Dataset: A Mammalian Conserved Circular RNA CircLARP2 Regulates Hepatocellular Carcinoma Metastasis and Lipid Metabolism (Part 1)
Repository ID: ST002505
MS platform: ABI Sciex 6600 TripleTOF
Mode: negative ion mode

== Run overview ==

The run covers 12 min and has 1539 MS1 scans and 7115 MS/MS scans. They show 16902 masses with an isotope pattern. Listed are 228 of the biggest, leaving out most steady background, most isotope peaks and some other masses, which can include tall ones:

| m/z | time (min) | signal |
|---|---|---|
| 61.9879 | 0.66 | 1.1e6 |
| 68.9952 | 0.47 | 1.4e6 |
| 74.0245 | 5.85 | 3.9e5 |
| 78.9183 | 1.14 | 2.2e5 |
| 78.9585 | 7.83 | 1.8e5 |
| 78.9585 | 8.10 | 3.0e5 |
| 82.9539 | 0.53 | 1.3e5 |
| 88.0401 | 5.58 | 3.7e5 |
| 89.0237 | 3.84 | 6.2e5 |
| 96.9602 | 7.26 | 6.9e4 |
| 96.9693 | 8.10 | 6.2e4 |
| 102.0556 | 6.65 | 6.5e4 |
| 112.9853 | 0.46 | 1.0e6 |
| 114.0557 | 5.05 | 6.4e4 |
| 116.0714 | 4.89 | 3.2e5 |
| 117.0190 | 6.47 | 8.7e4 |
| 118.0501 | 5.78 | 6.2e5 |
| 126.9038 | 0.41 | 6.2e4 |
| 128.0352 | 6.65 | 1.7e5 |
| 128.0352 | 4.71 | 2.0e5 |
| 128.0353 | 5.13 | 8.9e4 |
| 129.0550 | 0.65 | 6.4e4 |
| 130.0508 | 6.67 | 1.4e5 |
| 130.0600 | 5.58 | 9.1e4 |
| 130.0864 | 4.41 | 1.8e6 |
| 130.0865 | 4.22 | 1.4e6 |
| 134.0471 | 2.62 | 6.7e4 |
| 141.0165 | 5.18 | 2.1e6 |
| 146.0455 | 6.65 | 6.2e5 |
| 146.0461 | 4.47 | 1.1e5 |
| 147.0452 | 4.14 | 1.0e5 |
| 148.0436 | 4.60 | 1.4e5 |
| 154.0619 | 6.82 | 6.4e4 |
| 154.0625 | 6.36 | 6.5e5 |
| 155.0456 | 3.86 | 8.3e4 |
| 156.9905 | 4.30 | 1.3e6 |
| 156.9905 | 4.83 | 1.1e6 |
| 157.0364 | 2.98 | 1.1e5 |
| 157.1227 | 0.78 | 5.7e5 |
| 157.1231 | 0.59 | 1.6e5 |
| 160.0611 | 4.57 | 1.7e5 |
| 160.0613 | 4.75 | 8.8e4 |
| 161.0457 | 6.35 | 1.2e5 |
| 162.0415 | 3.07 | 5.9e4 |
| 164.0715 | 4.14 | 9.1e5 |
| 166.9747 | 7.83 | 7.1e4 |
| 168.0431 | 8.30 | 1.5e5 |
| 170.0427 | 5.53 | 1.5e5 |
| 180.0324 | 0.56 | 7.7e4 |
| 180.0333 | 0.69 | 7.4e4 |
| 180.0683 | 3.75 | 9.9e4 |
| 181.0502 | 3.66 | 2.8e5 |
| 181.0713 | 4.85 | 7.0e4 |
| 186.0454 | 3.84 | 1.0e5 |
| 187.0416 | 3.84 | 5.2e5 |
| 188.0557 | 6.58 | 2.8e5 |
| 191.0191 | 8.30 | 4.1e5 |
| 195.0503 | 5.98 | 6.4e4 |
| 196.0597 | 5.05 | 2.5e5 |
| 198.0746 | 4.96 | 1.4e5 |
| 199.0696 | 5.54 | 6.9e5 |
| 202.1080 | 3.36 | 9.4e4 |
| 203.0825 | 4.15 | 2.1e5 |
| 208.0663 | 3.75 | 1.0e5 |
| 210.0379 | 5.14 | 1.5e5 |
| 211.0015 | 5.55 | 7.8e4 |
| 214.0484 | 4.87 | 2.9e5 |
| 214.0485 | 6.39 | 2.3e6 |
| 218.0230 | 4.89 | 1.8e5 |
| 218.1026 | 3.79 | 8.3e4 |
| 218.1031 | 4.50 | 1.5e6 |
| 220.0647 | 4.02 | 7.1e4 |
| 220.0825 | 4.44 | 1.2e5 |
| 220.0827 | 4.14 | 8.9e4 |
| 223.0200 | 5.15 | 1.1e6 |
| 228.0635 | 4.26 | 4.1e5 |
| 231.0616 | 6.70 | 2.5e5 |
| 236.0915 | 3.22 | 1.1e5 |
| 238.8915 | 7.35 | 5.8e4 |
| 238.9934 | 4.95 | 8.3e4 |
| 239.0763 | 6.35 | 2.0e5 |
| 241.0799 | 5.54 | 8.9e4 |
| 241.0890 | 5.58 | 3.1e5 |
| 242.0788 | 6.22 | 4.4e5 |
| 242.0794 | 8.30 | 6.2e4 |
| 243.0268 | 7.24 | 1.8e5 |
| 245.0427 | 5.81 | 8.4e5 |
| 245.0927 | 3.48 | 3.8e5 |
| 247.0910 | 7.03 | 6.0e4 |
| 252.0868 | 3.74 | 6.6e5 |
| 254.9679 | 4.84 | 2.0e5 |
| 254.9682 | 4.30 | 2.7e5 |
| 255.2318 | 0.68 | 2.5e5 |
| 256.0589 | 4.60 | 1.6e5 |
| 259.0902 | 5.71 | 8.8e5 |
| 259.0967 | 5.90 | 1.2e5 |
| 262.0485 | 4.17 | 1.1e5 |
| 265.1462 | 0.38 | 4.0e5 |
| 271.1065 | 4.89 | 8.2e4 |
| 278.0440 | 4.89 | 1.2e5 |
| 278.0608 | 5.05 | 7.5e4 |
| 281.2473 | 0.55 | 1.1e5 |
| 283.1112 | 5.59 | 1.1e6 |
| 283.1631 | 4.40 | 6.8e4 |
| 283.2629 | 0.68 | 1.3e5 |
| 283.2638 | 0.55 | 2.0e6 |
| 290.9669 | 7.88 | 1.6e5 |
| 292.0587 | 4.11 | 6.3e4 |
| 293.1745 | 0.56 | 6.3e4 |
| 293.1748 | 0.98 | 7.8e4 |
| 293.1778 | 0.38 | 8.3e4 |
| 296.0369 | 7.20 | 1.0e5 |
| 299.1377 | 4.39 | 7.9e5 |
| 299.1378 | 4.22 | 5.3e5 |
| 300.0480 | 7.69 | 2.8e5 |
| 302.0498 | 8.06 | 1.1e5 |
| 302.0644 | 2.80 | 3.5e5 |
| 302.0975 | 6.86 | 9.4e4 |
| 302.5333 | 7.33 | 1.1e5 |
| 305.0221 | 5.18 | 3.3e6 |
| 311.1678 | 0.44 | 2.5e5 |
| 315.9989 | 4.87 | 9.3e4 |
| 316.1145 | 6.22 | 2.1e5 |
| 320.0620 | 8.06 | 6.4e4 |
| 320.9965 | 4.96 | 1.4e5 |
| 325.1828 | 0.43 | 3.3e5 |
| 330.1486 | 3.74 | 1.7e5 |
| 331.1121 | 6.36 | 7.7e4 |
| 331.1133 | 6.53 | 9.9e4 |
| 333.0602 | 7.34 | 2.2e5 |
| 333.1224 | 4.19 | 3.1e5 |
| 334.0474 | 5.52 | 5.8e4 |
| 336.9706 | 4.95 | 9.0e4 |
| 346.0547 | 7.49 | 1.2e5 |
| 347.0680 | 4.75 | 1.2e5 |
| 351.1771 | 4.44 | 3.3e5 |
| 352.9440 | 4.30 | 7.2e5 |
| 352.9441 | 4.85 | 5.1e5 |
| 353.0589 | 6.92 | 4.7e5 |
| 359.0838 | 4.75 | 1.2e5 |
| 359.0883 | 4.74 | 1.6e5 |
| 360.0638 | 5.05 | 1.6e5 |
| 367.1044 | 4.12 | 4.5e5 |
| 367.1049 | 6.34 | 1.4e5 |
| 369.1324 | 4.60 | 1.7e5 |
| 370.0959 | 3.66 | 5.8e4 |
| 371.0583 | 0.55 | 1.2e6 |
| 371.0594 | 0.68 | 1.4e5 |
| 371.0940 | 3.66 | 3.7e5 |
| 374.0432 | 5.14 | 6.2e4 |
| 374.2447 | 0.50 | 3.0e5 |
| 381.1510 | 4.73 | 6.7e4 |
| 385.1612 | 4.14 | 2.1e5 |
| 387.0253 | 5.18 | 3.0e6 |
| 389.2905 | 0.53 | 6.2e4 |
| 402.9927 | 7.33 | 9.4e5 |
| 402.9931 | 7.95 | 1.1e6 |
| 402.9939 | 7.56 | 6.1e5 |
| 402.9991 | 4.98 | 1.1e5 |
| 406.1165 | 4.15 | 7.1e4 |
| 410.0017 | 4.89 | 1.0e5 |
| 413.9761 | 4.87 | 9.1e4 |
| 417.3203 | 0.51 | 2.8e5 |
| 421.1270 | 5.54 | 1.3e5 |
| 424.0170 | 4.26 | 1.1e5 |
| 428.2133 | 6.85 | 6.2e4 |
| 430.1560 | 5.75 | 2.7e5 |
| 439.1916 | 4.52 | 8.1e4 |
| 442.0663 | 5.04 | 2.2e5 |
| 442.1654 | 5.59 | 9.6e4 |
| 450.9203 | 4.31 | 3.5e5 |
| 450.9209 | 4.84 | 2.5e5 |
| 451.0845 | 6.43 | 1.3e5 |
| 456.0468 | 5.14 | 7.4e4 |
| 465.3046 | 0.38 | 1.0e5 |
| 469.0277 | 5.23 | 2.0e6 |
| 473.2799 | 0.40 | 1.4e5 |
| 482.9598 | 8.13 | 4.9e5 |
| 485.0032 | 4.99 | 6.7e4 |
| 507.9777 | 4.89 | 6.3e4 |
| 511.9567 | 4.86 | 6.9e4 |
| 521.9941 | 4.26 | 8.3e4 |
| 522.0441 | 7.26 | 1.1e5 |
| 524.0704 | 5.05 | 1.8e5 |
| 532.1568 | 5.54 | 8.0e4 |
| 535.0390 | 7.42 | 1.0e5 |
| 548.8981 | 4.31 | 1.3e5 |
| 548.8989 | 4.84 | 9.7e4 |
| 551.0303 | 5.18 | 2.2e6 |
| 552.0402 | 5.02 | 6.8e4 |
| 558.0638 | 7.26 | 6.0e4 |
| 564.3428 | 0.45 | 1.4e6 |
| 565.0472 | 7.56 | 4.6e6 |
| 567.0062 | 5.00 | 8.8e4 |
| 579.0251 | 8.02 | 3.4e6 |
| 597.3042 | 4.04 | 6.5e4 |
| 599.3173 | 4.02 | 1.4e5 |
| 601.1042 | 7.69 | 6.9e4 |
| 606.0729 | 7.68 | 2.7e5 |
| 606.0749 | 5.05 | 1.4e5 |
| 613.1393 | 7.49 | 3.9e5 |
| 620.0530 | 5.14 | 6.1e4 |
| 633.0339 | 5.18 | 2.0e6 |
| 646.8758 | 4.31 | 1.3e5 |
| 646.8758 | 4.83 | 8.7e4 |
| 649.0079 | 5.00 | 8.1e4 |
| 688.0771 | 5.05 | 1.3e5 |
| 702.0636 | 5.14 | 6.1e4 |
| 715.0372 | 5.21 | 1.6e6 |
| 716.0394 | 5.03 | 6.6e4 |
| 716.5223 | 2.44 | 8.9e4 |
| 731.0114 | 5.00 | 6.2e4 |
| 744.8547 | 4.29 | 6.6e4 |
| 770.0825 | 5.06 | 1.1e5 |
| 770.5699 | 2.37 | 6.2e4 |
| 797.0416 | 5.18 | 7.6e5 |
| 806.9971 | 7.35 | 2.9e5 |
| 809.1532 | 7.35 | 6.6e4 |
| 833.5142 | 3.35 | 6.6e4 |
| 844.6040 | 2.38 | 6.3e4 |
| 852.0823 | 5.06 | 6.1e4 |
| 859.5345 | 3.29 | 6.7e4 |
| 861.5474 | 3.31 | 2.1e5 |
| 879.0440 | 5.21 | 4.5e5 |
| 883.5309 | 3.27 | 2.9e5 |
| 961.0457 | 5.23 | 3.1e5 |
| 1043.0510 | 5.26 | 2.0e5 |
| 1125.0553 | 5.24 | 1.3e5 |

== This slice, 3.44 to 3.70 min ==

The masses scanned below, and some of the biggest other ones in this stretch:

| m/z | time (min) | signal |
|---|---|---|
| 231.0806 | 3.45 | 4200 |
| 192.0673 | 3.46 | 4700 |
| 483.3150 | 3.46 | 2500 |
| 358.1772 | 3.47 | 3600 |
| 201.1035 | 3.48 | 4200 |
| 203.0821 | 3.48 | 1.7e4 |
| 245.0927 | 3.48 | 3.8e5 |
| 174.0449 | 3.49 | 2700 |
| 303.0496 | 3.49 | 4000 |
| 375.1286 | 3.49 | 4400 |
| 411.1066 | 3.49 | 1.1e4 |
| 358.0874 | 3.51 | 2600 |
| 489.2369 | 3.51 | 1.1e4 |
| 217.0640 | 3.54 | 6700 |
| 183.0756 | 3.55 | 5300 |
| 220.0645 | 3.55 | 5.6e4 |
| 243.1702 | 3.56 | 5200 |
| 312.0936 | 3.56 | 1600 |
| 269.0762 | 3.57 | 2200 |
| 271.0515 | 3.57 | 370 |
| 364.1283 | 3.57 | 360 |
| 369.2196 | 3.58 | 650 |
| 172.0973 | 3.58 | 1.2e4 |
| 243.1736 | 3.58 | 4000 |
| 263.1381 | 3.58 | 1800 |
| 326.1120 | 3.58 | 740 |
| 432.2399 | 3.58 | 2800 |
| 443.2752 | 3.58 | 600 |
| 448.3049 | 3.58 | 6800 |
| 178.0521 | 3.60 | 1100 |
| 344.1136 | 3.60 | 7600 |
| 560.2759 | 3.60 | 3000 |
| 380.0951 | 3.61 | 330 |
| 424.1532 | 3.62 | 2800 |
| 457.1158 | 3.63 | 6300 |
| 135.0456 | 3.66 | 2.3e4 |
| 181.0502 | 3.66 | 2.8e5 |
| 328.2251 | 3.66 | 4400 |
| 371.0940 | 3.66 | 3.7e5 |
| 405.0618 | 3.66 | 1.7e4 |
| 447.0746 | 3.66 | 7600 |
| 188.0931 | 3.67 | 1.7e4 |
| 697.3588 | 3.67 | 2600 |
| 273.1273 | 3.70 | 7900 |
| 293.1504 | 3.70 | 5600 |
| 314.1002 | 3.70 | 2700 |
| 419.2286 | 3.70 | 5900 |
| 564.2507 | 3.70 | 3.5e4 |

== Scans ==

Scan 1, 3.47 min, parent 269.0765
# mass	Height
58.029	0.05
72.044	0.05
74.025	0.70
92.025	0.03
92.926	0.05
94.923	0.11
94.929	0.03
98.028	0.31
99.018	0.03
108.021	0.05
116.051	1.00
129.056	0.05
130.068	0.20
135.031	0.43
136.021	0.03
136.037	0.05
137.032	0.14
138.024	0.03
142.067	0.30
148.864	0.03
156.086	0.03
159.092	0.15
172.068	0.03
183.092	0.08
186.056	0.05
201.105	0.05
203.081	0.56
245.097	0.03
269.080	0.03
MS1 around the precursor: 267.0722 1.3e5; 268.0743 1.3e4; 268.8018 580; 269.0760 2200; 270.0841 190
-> Formula candidates: C11H13N2O6-, score 0.32. Fragments with one fitting formula: 142.067 C10H8N-, 116.051 C8H6N-, 74.025 C2H4NO2-, 72.044 C3H6NO-, 58.029 C2H4NO-.

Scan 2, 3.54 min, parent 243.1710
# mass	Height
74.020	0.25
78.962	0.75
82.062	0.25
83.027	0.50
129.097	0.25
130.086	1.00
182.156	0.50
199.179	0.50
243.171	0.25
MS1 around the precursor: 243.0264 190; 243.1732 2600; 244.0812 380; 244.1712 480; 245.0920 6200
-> Best ion formula, uncertain: C12H23N2O3-. This scan alone may not settle the call.

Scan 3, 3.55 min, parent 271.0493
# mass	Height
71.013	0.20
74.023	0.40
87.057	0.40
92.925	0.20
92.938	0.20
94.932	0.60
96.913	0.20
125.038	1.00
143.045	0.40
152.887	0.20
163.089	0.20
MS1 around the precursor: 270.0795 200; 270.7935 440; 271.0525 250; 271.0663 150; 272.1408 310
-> Fragments with one fitting formula: 87.057 C3H7N2O-, 71.013 C3H3O2-.

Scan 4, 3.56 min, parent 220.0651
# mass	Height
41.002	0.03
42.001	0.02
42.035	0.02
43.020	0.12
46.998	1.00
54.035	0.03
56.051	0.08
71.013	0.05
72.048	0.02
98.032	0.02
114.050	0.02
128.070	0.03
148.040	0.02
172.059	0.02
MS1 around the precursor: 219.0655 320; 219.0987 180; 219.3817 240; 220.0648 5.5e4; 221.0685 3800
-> The ion is C8H14NO4S-. Some main peaks are unassigned, so the spectrum may be mixed.

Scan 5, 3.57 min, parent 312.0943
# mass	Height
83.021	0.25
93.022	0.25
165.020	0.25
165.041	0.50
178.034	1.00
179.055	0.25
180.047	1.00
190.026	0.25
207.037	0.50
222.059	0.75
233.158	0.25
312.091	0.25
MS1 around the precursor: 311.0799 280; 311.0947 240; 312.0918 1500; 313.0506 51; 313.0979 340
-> Ion C11H14N5O6-, likely [M-H]- of C11H15N5O6; structure open. This scan alone may not settle the call.
Peaks: 165.020 = C8H5O4-; 207.037 = C4H7N4O6-; 312.091 = precursor
Ranked candidates for C11H15N5O6 [M-H]-: COc1nc2c(=O)[nH]c(N)nc2n1C1OC(CO)C(O)C1O, p=12%; Cn1c(=O)n(C2OC(CO)C(O)C2O)c2nc(N)[nH]c(=O)c21, p=7%; not listed, p=81%

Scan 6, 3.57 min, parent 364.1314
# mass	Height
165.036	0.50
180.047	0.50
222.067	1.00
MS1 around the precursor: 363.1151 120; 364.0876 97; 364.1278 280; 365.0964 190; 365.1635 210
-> Best ion formula, uncertain: C17H19FN3O5-.
Peaks: 180.047 = C9H7FNO2-; 222.067 = C10H9FN3O2-
Ranked candidates for C16H18FN3O3 [M+HCOO]-: Norfloxacin, CCn1cc(C(=O)O)c(=O)c2cc(F)c(N3CCNCC3)cc21, p=41%; not listed, p=59%

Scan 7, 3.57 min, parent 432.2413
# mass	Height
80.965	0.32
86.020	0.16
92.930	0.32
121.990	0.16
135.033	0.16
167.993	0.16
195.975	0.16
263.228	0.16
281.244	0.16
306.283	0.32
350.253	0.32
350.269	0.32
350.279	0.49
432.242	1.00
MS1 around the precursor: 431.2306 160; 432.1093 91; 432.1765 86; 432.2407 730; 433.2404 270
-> Best ion formula, uncertain: C21H38NO6S-. This scan alone may not settle the call.

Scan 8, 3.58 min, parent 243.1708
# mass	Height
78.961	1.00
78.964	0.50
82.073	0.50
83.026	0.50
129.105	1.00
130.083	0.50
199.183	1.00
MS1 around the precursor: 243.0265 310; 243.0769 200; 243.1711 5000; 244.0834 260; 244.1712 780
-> Best ion formula, uncertain: C12H23N2O3-. This scan alone may not settle the call. Some main peaks are unassigned, so the spectrum may be mixed.

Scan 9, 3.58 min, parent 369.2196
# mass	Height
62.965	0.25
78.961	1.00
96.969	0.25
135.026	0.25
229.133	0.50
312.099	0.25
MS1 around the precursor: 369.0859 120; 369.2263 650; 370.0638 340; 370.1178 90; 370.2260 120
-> Best ion formula, uncertain: C20H34O4P-.

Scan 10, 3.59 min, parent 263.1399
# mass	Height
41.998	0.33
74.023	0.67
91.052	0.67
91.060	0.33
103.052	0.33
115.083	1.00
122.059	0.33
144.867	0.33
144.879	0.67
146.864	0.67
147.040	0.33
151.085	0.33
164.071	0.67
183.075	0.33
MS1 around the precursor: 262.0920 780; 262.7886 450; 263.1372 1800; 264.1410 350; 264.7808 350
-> Ion C14H19N2O3-, likely [M-H]- of C14H20N2O3; structure open. Some main peaks are unassigned, so the spectrum may be mixed.

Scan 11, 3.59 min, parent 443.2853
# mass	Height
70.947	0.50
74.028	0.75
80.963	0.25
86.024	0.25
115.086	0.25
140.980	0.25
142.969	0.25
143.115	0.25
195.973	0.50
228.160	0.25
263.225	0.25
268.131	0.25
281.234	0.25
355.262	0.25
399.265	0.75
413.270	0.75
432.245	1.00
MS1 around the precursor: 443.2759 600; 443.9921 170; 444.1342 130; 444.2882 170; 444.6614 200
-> Mass differences fit C6H10O5 to 281.234. Fragments with one fitting formula: 86.024 C3H4NO2-.

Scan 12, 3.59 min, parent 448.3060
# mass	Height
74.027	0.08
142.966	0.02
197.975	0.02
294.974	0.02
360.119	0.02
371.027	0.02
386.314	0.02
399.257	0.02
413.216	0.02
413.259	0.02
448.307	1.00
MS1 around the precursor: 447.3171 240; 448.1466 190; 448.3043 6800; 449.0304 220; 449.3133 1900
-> Best ion formula, uncertain: C26H42NO5-.

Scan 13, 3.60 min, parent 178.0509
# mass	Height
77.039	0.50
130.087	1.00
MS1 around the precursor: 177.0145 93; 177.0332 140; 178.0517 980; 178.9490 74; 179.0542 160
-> Best ion formula, uncertain: C9H8NO3-. Some main peaks are unassigned, so the spectrum may be mixed.

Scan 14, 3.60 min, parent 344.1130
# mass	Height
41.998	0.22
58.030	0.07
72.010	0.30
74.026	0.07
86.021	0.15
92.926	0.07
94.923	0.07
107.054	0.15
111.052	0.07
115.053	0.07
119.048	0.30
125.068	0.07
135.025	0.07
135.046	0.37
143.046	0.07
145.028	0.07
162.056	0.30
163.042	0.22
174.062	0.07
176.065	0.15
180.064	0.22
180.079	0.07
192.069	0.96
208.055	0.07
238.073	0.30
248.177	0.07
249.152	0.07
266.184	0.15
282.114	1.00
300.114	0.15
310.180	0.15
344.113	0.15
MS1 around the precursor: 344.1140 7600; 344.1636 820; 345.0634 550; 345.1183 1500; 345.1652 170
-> Ion C18H18NO6-, likely [M-H]- of C18H19NO6; structure open.
Peaks: 41.998 = CNO-; 58.030 = C2H4NO-; 72.010 = C2H2NO2-; 74.026 = C2H4NO2-; 135.046 = C8H7O2-; 162.056 = C9H8NO2-; 238.073 = C11H12NO5-; 282.114 = C17H16NO3-; 344.113 = precursor
Ranked candidates for C18H19NO6 [M-H]-: O=C(O)C(Cc1ccc(O)cc1)NC(Cc1ccc(O)cc1)C(=O)O, p=9%; O=C(NC(Cc1ccc(O)cc1)C(=O)O)C(O)Cc1ccc(O)cc1 (in silico), p=5%; not listed, p=86%

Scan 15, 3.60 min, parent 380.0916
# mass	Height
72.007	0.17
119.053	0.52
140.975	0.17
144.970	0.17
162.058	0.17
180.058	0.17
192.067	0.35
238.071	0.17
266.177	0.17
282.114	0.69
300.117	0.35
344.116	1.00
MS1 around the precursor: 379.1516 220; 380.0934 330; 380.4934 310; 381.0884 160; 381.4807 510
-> Best ion formula, uncertain: C18H19ClNO6-. The spectrum may be mixed.
Peaks: 144.970 = C5H2ClO3-; 180.058 = C10H11ClN-; 192.067 = C10H10NO3-; 238.071 = C11H12NO5-; 282.114 = C17H16NO3-; 344.116 = C18H18NO6-

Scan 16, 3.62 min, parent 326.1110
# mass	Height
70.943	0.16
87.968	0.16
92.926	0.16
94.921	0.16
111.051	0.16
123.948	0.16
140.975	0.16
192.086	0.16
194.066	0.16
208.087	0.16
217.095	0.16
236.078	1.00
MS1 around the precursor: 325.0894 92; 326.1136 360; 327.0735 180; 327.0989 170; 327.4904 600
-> Best ion formula, uncertain: C11H21N2O7S-. The selected precursor is its M+1 isotope peak. The spectrum may be mixed.

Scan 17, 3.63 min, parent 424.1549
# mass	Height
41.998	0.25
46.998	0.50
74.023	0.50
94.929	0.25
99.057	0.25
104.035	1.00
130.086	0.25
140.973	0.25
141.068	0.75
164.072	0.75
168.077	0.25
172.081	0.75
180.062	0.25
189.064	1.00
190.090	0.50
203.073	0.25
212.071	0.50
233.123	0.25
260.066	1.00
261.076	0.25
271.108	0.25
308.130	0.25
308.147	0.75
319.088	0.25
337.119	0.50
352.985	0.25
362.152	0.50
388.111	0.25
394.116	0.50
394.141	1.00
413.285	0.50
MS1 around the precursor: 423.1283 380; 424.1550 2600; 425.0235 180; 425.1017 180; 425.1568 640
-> Ion C19H26N3O6S-, likely [M-H]- of C19H27N3O6S; structure open. Class: Polypeptides. This scan alone may not settle the call.
Peaks: 41.998 = CNO-; 99.057 = C4H7N2O-; 104.035 = C3H6NO3-; 164.072 = C9H10NO2-; 168.077 = C7H10N3O2-; 172.081 = C8H14NOS-; 180.062 = C4H10N3O5-; 190.090 = C8H16NO2S-; 203.073 = C12H11O3-; 233.123 = C11H21O3S-; 271.108 = C15H15N2O3-; 308.130 = C11H22N3O5S-; 337.119 = C19H17N2O4-; 394.141 = C18H24N3O5S-
Ranked candidates for C19H27N3O6S [M-H]-: CSCCC(NC(C)=O)C(=O)NC(Cc1ccccc1)C(=O)NC(CO)C(=O)O (in silico), p=20%; not listed, p=80%

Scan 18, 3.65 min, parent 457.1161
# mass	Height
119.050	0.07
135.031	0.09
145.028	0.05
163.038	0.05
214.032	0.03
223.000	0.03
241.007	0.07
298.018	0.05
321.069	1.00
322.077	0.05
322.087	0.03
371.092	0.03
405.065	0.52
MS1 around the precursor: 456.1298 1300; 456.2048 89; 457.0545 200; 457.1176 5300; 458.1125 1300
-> Best ion formula, uncertain: C18H22ClN4O8-. Another ion of the same compound would help confirm this. Some main peaks are unassigned, so the spectrum may be mixed.

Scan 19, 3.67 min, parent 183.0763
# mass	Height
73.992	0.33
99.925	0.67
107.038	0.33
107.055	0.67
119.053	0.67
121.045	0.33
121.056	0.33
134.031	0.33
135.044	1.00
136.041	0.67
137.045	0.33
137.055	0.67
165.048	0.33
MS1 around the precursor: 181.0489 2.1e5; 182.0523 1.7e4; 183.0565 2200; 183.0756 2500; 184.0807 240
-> Best ion formula, uncertain: C8H11N2O3-. May be an in-source fragment. Some main peaks are unassigned, so the spectrum may be mixed. The spectrum may be mixed.

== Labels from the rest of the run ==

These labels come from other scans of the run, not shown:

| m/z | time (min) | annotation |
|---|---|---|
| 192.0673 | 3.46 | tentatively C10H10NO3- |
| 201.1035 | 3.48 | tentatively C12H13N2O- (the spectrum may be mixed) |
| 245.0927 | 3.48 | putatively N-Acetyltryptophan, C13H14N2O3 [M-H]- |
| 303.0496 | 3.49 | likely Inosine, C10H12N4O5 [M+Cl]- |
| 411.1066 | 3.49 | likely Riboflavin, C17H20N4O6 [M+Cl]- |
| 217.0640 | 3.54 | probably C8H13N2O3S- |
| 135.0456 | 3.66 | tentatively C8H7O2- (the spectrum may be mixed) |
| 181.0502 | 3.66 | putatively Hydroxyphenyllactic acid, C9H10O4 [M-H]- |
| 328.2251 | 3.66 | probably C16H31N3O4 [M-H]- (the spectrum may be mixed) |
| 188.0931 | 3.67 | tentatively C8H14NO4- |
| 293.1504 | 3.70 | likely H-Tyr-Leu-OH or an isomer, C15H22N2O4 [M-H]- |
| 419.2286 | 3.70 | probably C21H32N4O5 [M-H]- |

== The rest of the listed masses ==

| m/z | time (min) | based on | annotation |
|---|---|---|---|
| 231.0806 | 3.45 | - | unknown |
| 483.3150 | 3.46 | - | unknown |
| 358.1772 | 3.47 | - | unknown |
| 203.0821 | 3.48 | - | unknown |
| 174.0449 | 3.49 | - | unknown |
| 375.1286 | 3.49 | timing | probably [M-H]- of the molecule that gives 411.1066 (likely Riboflavin) |
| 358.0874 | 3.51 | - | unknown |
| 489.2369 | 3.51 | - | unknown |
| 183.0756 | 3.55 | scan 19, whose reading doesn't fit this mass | unknown |
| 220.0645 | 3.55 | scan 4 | probably C8H14NO4S- (the spectrum may be mixed) |
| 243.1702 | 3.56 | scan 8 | tentatively C12H23N2O3- (the spectrum may be mixed) |
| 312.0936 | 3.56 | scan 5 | probably C11H15N5O6 [M-H]- |
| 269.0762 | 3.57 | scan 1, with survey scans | probably an isotope peak of 267.0723 |
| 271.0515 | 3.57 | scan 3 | unknown |
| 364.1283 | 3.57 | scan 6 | tentatively C17H19FN3O5- |
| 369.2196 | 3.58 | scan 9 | tentatively C20H34O4P- |
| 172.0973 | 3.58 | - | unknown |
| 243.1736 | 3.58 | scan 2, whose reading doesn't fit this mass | unknown |
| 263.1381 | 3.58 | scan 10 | probably C14H20N2O3 [M-H]- (the spectrum may be mixed) |
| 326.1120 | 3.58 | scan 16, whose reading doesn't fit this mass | unknown |
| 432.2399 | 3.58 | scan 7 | tentatively C21H38NO6S- |
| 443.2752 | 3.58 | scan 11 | unknown |
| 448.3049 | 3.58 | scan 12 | tentatively C26H42NO5- |
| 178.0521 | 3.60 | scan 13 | tentatively C9H8NO3- (the spectrum may be mixed) |
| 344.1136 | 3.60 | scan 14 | probably C18H19NO6 [M-H]- |
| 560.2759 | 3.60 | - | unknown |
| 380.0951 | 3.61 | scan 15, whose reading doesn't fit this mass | unknown |
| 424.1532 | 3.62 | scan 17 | probably C19H27N3O6S [M-H]- |
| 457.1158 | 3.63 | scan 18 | tentatively C18H22ClN4O8- (the spectrum may be mixed) |
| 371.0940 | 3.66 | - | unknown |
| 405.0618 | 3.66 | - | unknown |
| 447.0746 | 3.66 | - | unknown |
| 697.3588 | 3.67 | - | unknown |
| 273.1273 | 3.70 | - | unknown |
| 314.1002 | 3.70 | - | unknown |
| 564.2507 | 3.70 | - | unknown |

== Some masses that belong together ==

- At 3.49 min, 2 masses probably come from one molecule, likely Riboflavin (C17H20N4O6): 411.1066 [M+Cl]- and 375.1286 [M-H]-.